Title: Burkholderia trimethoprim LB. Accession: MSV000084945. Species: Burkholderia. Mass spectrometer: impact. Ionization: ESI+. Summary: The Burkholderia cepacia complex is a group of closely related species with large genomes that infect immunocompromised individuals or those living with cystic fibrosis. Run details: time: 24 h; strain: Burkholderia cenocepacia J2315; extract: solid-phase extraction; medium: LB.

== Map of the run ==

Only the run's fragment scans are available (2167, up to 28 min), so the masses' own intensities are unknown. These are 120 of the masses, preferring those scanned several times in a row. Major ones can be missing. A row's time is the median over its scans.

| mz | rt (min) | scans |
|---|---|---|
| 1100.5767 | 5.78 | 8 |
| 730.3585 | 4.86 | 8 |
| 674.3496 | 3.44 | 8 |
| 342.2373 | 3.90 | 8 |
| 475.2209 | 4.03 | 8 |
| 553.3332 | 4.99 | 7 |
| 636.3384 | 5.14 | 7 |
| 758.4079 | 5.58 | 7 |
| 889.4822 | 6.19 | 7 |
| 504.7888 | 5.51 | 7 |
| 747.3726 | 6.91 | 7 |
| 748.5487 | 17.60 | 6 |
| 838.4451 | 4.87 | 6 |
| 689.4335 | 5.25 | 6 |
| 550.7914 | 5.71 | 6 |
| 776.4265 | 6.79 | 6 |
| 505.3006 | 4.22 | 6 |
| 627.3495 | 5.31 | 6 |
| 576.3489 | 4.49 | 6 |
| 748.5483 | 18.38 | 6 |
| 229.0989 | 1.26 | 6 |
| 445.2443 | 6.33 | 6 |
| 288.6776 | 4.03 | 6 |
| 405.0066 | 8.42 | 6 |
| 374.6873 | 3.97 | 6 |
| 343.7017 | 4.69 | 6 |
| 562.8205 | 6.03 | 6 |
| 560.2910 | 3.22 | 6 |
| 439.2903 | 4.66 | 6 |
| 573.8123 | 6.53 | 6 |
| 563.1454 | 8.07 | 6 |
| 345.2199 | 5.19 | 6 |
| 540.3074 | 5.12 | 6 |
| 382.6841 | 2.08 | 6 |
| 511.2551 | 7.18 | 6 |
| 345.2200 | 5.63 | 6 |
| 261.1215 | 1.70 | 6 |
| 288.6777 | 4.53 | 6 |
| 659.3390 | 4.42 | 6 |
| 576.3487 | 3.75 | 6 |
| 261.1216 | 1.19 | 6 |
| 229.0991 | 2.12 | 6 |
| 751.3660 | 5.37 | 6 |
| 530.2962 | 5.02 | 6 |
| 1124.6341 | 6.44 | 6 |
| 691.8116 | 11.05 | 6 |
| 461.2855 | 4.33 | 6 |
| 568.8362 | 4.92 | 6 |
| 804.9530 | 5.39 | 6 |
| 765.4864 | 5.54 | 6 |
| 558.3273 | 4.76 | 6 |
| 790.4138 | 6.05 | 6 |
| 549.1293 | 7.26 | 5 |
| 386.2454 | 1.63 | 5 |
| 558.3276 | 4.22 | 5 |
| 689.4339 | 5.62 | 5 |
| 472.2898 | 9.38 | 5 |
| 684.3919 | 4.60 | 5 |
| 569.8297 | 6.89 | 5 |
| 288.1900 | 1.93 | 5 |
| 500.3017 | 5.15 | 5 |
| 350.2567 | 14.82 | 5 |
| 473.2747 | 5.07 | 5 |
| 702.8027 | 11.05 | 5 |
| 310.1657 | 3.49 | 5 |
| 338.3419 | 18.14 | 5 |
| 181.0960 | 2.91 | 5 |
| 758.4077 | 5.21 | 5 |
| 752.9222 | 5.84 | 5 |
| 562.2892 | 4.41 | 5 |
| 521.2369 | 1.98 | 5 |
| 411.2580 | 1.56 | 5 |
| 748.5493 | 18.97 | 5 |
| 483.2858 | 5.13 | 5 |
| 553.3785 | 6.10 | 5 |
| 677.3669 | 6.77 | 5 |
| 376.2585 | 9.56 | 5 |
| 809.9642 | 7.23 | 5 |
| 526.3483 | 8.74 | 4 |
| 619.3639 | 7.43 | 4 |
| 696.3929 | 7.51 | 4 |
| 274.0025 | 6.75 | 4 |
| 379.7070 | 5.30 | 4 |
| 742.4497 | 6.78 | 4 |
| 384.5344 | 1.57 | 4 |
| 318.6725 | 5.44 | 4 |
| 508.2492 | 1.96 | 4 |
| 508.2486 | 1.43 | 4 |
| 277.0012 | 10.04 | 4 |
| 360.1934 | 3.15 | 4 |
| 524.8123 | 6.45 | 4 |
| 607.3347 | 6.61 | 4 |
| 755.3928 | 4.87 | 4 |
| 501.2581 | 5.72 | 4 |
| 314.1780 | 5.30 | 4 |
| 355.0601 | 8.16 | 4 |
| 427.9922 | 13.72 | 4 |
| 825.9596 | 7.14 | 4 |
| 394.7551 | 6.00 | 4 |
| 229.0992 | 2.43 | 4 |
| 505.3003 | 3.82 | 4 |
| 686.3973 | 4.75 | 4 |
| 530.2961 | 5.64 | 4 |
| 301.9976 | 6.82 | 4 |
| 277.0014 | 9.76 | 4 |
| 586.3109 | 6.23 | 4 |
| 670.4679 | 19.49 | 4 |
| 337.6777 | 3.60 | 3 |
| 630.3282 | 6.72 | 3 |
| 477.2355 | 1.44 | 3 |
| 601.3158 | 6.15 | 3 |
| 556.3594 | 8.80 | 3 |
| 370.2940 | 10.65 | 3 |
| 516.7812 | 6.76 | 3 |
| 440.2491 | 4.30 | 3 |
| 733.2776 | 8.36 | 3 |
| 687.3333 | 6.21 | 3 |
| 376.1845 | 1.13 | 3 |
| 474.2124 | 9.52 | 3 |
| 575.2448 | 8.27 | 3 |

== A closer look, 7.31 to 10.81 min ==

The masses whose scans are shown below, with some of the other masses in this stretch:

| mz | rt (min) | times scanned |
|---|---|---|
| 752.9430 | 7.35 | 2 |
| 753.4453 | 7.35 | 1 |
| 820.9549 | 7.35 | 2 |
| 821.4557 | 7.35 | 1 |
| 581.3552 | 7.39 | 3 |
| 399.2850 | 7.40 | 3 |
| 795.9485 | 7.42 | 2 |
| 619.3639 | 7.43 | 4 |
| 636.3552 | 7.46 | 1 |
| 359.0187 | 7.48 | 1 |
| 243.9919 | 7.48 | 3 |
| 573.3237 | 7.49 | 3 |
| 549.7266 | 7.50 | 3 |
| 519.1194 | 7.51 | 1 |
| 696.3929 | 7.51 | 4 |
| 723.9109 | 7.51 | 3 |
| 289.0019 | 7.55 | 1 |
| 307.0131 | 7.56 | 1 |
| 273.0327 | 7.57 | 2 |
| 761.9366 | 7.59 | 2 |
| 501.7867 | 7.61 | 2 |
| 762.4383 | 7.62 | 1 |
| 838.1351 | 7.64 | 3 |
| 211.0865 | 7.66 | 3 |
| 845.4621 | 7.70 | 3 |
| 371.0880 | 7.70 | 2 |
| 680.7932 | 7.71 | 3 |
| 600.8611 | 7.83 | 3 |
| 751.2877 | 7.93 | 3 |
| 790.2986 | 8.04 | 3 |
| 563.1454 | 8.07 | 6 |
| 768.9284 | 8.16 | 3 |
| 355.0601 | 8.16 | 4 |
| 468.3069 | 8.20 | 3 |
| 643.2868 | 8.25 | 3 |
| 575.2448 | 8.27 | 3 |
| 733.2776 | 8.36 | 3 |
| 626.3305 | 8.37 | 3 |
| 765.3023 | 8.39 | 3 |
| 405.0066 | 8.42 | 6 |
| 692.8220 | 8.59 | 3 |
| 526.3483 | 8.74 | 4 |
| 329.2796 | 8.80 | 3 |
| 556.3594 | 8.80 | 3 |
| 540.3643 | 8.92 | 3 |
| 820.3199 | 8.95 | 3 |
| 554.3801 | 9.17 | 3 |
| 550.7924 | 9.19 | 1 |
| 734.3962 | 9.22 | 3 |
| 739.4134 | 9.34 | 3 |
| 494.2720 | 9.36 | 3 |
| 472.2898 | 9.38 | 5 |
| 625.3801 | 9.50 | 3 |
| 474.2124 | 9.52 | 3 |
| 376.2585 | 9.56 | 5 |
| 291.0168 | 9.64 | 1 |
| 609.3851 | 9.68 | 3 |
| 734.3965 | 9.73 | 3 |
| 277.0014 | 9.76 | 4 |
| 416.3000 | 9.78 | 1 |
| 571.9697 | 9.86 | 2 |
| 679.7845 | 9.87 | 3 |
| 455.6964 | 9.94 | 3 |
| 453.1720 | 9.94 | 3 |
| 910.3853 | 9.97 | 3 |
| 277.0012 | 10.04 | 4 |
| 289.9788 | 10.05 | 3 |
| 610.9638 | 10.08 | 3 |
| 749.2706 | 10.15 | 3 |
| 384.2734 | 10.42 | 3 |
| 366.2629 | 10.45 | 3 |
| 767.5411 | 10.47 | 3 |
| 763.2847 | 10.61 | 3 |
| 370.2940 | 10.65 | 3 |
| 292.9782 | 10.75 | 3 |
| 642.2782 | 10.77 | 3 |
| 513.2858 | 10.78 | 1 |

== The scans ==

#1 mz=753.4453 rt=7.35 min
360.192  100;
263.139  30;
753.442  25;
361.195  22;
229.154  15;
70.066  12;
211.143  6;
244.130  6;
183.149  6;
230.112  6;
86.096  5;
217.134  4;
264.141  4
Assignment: Fragments with one fitting formula: 86.096 C5H12N+, 70.066 C4H8N+.

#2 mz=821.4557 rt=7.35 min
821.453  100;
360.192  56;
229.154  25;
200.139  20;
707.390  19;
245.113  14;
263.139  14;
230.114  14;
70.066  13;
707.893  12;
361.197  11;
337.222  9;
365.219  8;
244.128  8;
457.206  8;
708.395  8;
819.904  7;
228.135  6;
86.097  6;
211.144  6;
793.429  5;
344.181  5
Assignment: Fragments with one fitting formula: 86.097 C5H12N+, 70.066 C4H8N+.

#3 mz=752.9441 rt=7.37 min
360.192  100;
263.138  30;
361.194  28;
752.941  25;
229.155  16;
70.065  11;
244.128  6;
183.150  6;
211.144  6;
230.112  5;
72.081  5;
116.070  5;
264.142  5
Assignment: Fragments with one fitting formula: 116.070 C5H10NO2+, 72.081 C4H10N+, 70.065 C4H8N+.

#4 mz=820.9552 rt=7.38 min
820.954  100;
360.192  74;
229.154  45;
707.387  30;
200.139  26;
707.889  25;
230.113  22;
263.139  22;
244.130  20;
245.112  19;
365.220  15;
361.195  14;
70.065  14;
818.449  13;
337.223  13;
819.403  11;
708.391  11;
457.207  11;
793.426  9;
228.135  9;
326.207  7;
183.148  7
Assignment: Fragments with one fitting formula: 70.065 C4H8N+.

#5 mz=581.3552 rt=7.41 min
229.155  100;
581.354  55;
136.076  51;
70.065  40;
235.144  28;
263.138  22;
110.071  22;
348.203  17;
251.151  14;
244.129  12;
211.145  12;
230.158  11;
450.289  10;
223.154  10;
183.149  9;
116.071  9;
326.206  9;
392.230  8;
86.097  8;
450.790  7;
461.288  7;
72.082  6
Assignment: Fragments with one fitting formula: 116.071 C5H10NO2+, 86.097 C5H12N+, 72.082 C4H10N+, 70.065 C4H8N+.

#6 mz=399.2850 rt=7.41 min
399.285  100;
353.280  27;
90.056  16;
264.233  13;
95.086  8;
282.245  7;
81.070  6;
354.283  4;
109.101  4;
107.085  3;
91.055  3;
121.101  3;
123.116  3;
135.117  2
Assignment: Ion C21H39N2O5+, likely [M+H]+ of C21H38N2O5; structure open. Confidence 0.77.

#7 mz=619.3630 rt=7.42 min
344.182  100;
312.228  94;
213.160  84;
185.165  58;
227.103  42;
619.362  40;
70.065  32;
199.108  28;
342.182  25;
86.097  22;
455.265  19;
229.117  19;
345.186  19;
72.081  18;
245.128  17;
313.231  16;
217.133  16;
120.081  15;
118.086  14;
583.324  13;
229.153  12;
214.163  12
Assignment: Fragments with one fitting formula: 120.081 C8H10N+, 118.086 C5H12NO2+, 86.097 C5H12N+, 72.081 C4H10N+, 70.065 C4H8N+.

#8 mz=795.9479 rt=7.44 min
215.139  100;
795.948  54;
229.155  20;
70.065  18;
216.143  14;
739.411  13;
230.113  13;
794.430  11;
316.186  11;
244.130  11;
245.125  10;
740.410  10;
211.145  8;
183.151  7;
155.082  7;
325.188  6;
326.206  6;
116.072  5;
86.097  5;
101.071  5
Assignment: Fragments with one fitting formula: 116.072 C5H10NO2+, 86.097 C5H12N+, 70.065 C4H8N+.

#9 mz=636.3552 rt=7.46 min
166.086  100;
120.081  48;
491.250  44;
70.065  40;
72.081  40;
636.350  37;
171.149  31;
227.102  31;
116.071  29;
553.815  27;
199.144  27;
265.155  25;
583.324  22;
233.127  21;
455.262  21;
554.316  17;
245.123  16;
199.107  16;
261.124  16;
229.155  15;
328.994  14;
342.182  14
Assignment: Best ion formula, uncertain: C30H54NO13+. This spectrum alone may not be enough to confirm it. Confidence 0.64.

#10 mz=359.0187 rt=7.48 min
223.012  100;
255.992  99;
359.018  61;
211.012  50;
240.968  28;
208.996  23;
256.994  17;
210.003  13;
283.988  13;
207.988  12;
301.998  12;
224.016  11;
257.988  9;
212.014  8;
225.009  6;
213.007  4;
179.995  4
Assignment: Ion C13H15N2O4S3+, likely [M+H]+ of C13H14N2O4S3; structure open. Confidence 0.82.

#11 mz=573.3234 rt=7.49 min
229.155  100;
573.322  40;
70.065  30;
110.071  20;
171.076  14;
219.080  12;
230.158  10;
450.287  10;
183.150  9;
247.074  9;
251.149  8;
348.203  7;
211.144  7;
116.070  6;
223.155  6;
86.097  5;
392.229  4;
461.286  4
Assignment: Fragments with one fitting formula: 116.070 C5H10NO2+, 70.065 C4H8N+.

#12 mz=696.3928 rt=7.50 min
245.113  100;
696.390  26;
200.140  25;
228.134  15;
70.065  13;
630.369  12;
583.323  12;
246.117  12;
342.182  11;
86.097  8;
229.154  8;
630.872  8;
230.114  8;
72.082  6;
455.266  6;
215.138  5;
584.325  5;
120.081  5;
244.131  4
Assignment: Fragments with one fitting formula: 120.081 C8H10N+, 86.097 C5H12N+, 72.082 C4H10N+, 70.065 C4H8N+.

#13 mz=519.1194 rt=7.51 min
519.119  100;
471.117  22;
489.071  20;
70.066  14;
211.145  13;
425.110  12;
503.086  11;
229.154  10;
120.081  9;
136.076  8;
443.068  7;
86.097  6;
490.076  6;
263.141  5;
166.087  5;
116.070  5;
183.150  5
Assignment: Losses from the precursor: CH4S to 471.117. Fragments with one fitting formula: 120.081 C8H10N+, 116.070 C5H10NO2+, 86.097 C5H12N+, 70.066 C4H8N+.

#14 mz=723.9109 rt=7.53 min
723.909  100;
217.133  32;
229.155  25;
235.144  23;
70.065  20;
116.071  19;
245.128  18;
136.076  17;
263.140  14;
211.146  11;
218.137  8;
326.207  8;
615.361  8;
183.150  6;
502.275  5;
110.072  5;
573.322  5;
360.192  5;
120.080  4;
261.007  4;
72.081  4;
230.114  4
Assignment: Fragments with one fitting formula: 116.071 C5H10NO2+, 72.081 C4H10N+, 70.065 C4H8N+.

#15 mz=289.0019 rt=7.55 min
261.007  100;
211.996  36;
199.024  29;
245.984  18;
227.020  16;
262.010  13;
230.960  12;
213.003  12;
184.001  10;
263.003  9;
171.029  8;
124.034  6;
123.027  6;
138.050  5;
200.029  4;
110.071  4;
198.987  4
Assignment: Ion C11H13O3S3+, likely [M+H]+ of C11H12O3S3; structure open. Confidence 0.84.
Ranked candidates for C11H14O4S3 [M+H-H2O]+: CSc1c(O)c(SC)c(SC)c(O)c1CC(=O)O: 11%; something else: 89%

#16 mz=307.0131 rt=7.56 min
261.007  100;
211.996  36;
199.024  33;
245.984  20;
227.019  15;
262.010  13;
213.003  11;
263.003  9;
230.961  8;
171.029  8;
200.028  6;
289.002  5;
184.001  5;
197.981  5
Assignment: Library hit: c1(CC(=O)O)c(O)c(SC)c(SC)c(O)c1SC; C11H14O4S3; [M+H]+.

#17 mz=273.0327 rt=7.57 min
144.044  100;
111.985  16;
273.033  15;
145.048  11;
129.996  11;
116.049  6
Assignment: Likely Indolokine A5, O=C(O)c1csc(C(=O)c2c[nH]c3ccccc23)n1 (C13H8N2O3S, [M+H]+). Confidence 0.74.
Ranked candidates for C13H8N2O3S [M+H]+: Indolokine A5, O=C(O)c1csc(C(=O)c2c[nH]c3ccccc23)n1: 74%; 1H-indole-3-carbonyl 1,3-thiazole-4-carboxylate, O=C(OC(=O)c1c[nH]c2ccccc12)c1cscn1: 3%; something else: 23%

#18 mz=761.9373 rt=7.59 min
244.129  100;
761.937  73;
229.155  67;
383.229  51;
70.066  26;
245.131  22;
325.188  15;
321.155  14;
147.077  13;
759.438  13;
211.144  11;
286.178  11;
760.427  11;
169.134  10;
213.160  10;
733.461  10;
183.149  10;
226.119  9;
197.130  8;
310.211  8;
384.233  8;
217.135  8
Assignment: Fragments with one fitting formula: 70.066 C4H8N+.

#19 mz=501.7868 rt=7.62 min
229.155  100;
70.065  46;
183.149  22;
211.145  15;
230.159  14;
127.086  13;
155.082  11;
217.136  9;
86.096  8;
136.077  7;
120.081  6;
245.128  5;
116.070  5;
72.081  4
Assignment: Fragments with one fitting formula: 120.081 C8H10N+, 116.070 C5H10NO2+, 86.096 C5H12N+, 70.065 C4H8N+.

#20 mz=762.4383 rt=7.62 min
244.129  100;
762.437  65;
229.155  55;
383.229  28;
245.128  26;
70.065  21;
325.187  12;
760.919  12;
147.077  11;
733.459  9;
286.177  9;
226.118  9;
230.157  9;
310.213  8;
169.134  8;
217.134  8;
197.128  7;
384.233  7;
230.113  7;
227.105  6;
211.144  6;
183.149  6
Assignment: Fragments with one fitting formula: 70.065 C4H8N+.

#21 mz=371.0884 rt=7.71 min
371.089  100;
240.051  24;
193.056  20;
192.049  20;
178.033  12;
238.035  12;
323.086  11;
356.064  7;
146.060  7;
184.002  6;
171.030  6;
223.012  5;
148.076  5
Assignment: Tentative formulas, best first: C15H19N2O7S+, score 0.19. Losses from the precursor: CH4S to 323.086.

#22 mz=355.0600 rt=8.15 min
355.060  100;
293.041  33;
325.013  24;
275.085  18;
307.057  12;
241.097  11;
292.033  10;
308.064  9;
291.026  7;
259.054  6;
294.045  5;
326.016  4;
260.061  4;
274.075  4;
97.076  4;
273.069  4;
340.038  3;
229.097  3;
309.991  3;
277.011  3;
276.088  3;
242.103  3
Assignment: Ion C15H19N2O2S3+, likely [M+H]+ of C15H18N2O2S3; structure open. Confidence 0.75.

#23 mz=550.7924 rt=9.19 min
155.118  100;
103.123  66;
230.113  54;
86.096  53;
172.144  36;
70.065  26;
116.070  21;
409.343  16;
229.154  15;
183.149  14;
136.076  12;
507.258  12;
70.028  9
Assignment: Fragments with one fitting formula: 116.070 C5H10NO2+, 103.123 C5H15N2+, 86.096 C5H12N+, 70.065 C4H8N+, 70.028 C3H4NO+.

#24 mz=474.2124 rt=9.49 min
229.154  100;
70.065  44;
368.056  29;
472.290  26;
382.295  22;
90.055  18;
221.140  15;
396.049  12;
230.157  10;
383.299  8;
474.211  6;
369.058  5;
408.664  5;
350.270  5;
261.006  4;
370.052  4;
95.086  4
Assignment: Fragments with one fitting formula: 90.055 C3H8NO2+, 70.065 C4H8N+.

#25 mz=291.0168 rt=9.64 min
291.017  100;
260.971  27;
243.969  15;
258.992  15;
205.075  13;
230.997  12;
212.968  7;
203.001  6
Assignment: Tentative formulas, best first: C10H11O8S+, score 0.26. Losses from the precursor: CH4O to 258.992, C2H4O2 to 230.997.

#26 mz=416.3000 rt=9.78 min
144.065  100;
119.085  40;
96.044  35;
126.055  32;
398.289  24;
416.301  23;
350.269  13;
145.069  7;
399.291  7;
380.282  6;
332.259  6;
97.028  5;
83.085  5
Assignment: Best ion formula, uncertain: C22H42NO6+. Confidence 0.70.

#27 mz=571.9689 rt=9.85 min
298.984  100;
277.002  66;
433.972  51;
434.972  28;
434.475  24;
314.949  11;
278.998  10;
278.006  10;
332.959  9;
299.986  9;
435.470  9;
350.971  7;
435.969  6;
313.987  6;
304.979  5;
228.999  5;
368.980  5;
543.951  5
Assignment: Likely inorganic or metal-containing ion. Confidence 0.80.

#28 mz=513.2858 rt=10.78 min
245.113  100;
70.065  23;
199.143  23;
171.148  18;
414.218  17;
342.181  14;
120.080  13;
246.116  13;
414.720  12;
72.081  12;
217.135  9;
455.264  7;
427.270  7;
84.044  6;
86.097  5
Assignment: Fragments with one fitting formula: 72.081 C4H10N+, 70.065 C4H8N+.

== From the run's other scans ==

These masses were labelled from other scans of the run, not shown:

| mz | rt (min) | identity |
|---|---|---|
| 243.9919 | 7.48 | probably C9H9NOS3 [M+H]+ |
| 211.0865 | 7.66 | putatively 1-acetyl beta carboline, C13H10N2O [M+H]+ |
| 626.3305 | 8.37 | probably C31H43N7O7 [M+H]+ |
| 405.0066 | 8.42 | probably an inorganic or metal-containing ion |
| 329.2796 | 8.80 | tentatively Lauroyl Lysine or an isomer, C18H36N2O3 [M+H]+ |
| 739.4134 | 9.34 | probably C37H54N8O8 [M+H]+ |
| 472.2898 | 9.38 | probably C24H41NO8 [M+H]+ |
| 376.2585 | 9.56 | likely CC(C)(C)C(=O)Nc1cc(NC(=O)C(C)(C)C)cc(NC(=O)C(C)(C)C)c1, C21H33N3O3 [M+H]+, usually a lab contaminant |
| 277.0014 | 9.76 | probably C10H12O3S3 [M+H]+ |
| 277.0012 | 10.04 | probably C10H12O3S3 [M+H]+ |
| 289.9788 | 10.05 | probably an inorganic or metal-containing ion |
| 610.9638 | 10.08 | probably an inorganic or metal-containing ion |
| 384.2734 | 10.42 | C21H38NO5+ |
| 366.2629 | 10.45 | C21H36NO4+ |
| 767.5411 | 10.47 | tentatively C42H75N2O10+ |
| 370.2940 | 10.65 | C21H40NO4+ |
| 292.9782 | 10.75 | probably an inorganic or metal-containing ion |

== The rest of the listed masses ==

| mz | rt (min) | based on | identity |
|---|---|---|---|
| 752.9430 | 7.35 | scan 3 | no label |
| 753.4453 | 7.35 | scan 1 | no label |
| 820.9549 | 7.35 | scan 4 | no label |
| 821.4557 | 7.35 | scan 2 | no label |
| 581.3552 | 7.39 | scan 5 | no label |
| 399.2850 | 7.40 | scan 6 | probably C21H38N2O5 [M+H]+ |
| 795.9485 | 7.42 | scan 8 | no label |
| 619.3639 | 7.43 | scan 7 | no label |
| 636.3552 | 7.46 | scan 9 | tentatively C30H54NO13+ |
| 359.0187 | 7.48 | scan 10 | probably C13H14N2O4S3 [M+H]+ |
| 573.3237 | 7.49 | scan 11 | no label |
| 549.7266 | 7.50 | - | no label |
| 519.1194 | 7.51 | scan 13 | no label |
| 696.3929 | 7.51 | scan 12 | no label |
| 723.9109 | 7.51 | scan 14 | no label |
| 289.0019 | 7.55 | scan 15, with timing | probably [M+H-H2O]+ of the molecule that gives 307.0131 (putatively CSc1c(O)c(SC)c(SC)c(O)c1CC(=O)O) |
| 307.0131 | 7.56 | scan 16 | putatively CSc1c(O)c(SC)c(SC)c(O)c1CC(=O)O, C11H14O4S3 [M+H]+ |
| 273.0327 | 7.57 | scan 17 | likely Indolokine A5, C13H8N2O3S [M+H]+ |
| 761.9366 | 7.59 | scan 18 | no label |
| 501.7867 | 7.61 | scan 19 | no label |
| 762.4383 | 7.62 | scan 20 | no label |
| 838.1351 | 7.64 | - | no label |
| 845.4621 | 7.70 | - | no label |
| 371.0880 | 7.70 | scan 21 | no label |
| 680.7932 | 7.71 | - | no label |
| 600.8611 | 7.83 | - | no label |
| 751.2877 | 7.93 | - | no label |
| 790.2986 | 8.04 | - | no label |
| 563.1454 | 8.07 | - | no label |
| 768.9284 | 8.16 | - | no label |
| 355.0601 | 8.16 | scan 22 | probably C15H18N2O2S3 [M+H]+ |
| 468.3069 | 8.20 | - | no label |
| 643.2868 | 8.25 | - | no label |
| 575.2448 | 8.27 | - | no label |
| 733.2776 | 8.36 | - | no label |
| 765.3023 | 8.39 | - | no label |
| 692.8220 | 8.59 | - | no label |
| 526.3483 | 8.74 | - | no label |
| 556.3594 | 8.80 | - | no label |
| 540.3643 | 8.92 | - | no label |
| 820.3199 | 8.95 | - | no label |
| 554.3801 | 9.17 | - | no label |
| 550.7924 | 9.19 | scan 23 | no label |
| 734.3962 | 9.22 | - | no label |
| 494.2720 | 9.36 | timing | probably [M+Na]+ of the molecule that gives 472.2898 (C24H41NO8) |
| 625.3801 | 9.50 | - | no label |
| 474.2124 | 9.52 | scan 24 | no label |
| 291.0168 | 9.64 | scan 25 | no label |
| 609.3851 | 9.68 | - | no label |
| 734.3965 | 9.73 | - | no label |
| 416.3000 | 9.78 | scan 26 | tentatively C22H42NO6+ |
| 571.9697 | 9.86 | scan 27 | probably an inorganic or metal-containing ion |
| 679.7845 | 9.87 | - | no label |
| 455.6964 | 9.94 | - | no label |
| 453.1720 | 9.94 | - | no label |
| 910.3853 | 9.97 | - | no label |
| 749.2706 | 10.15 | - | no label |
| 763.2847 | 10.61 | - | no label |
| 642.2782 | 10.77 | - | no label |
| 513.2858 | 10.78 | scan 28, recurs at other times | no label (perhaps background, or a peak's tail) |

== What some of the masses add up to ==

- At 7.56 min, 2 masses probably come from one molecule, putatively CSc1c(O)c(SC)c(SC)c(O)c1CC(=O)O (C11H14O4S3): 307.0131 [M+H]+ and 289.0019 [M+H-H2O]+.
- At 9.38 min, 2 masses probably come from one molecule, C24H41NO8: 472.2898 [M+H]+ and 494.2720 [M+Na]+.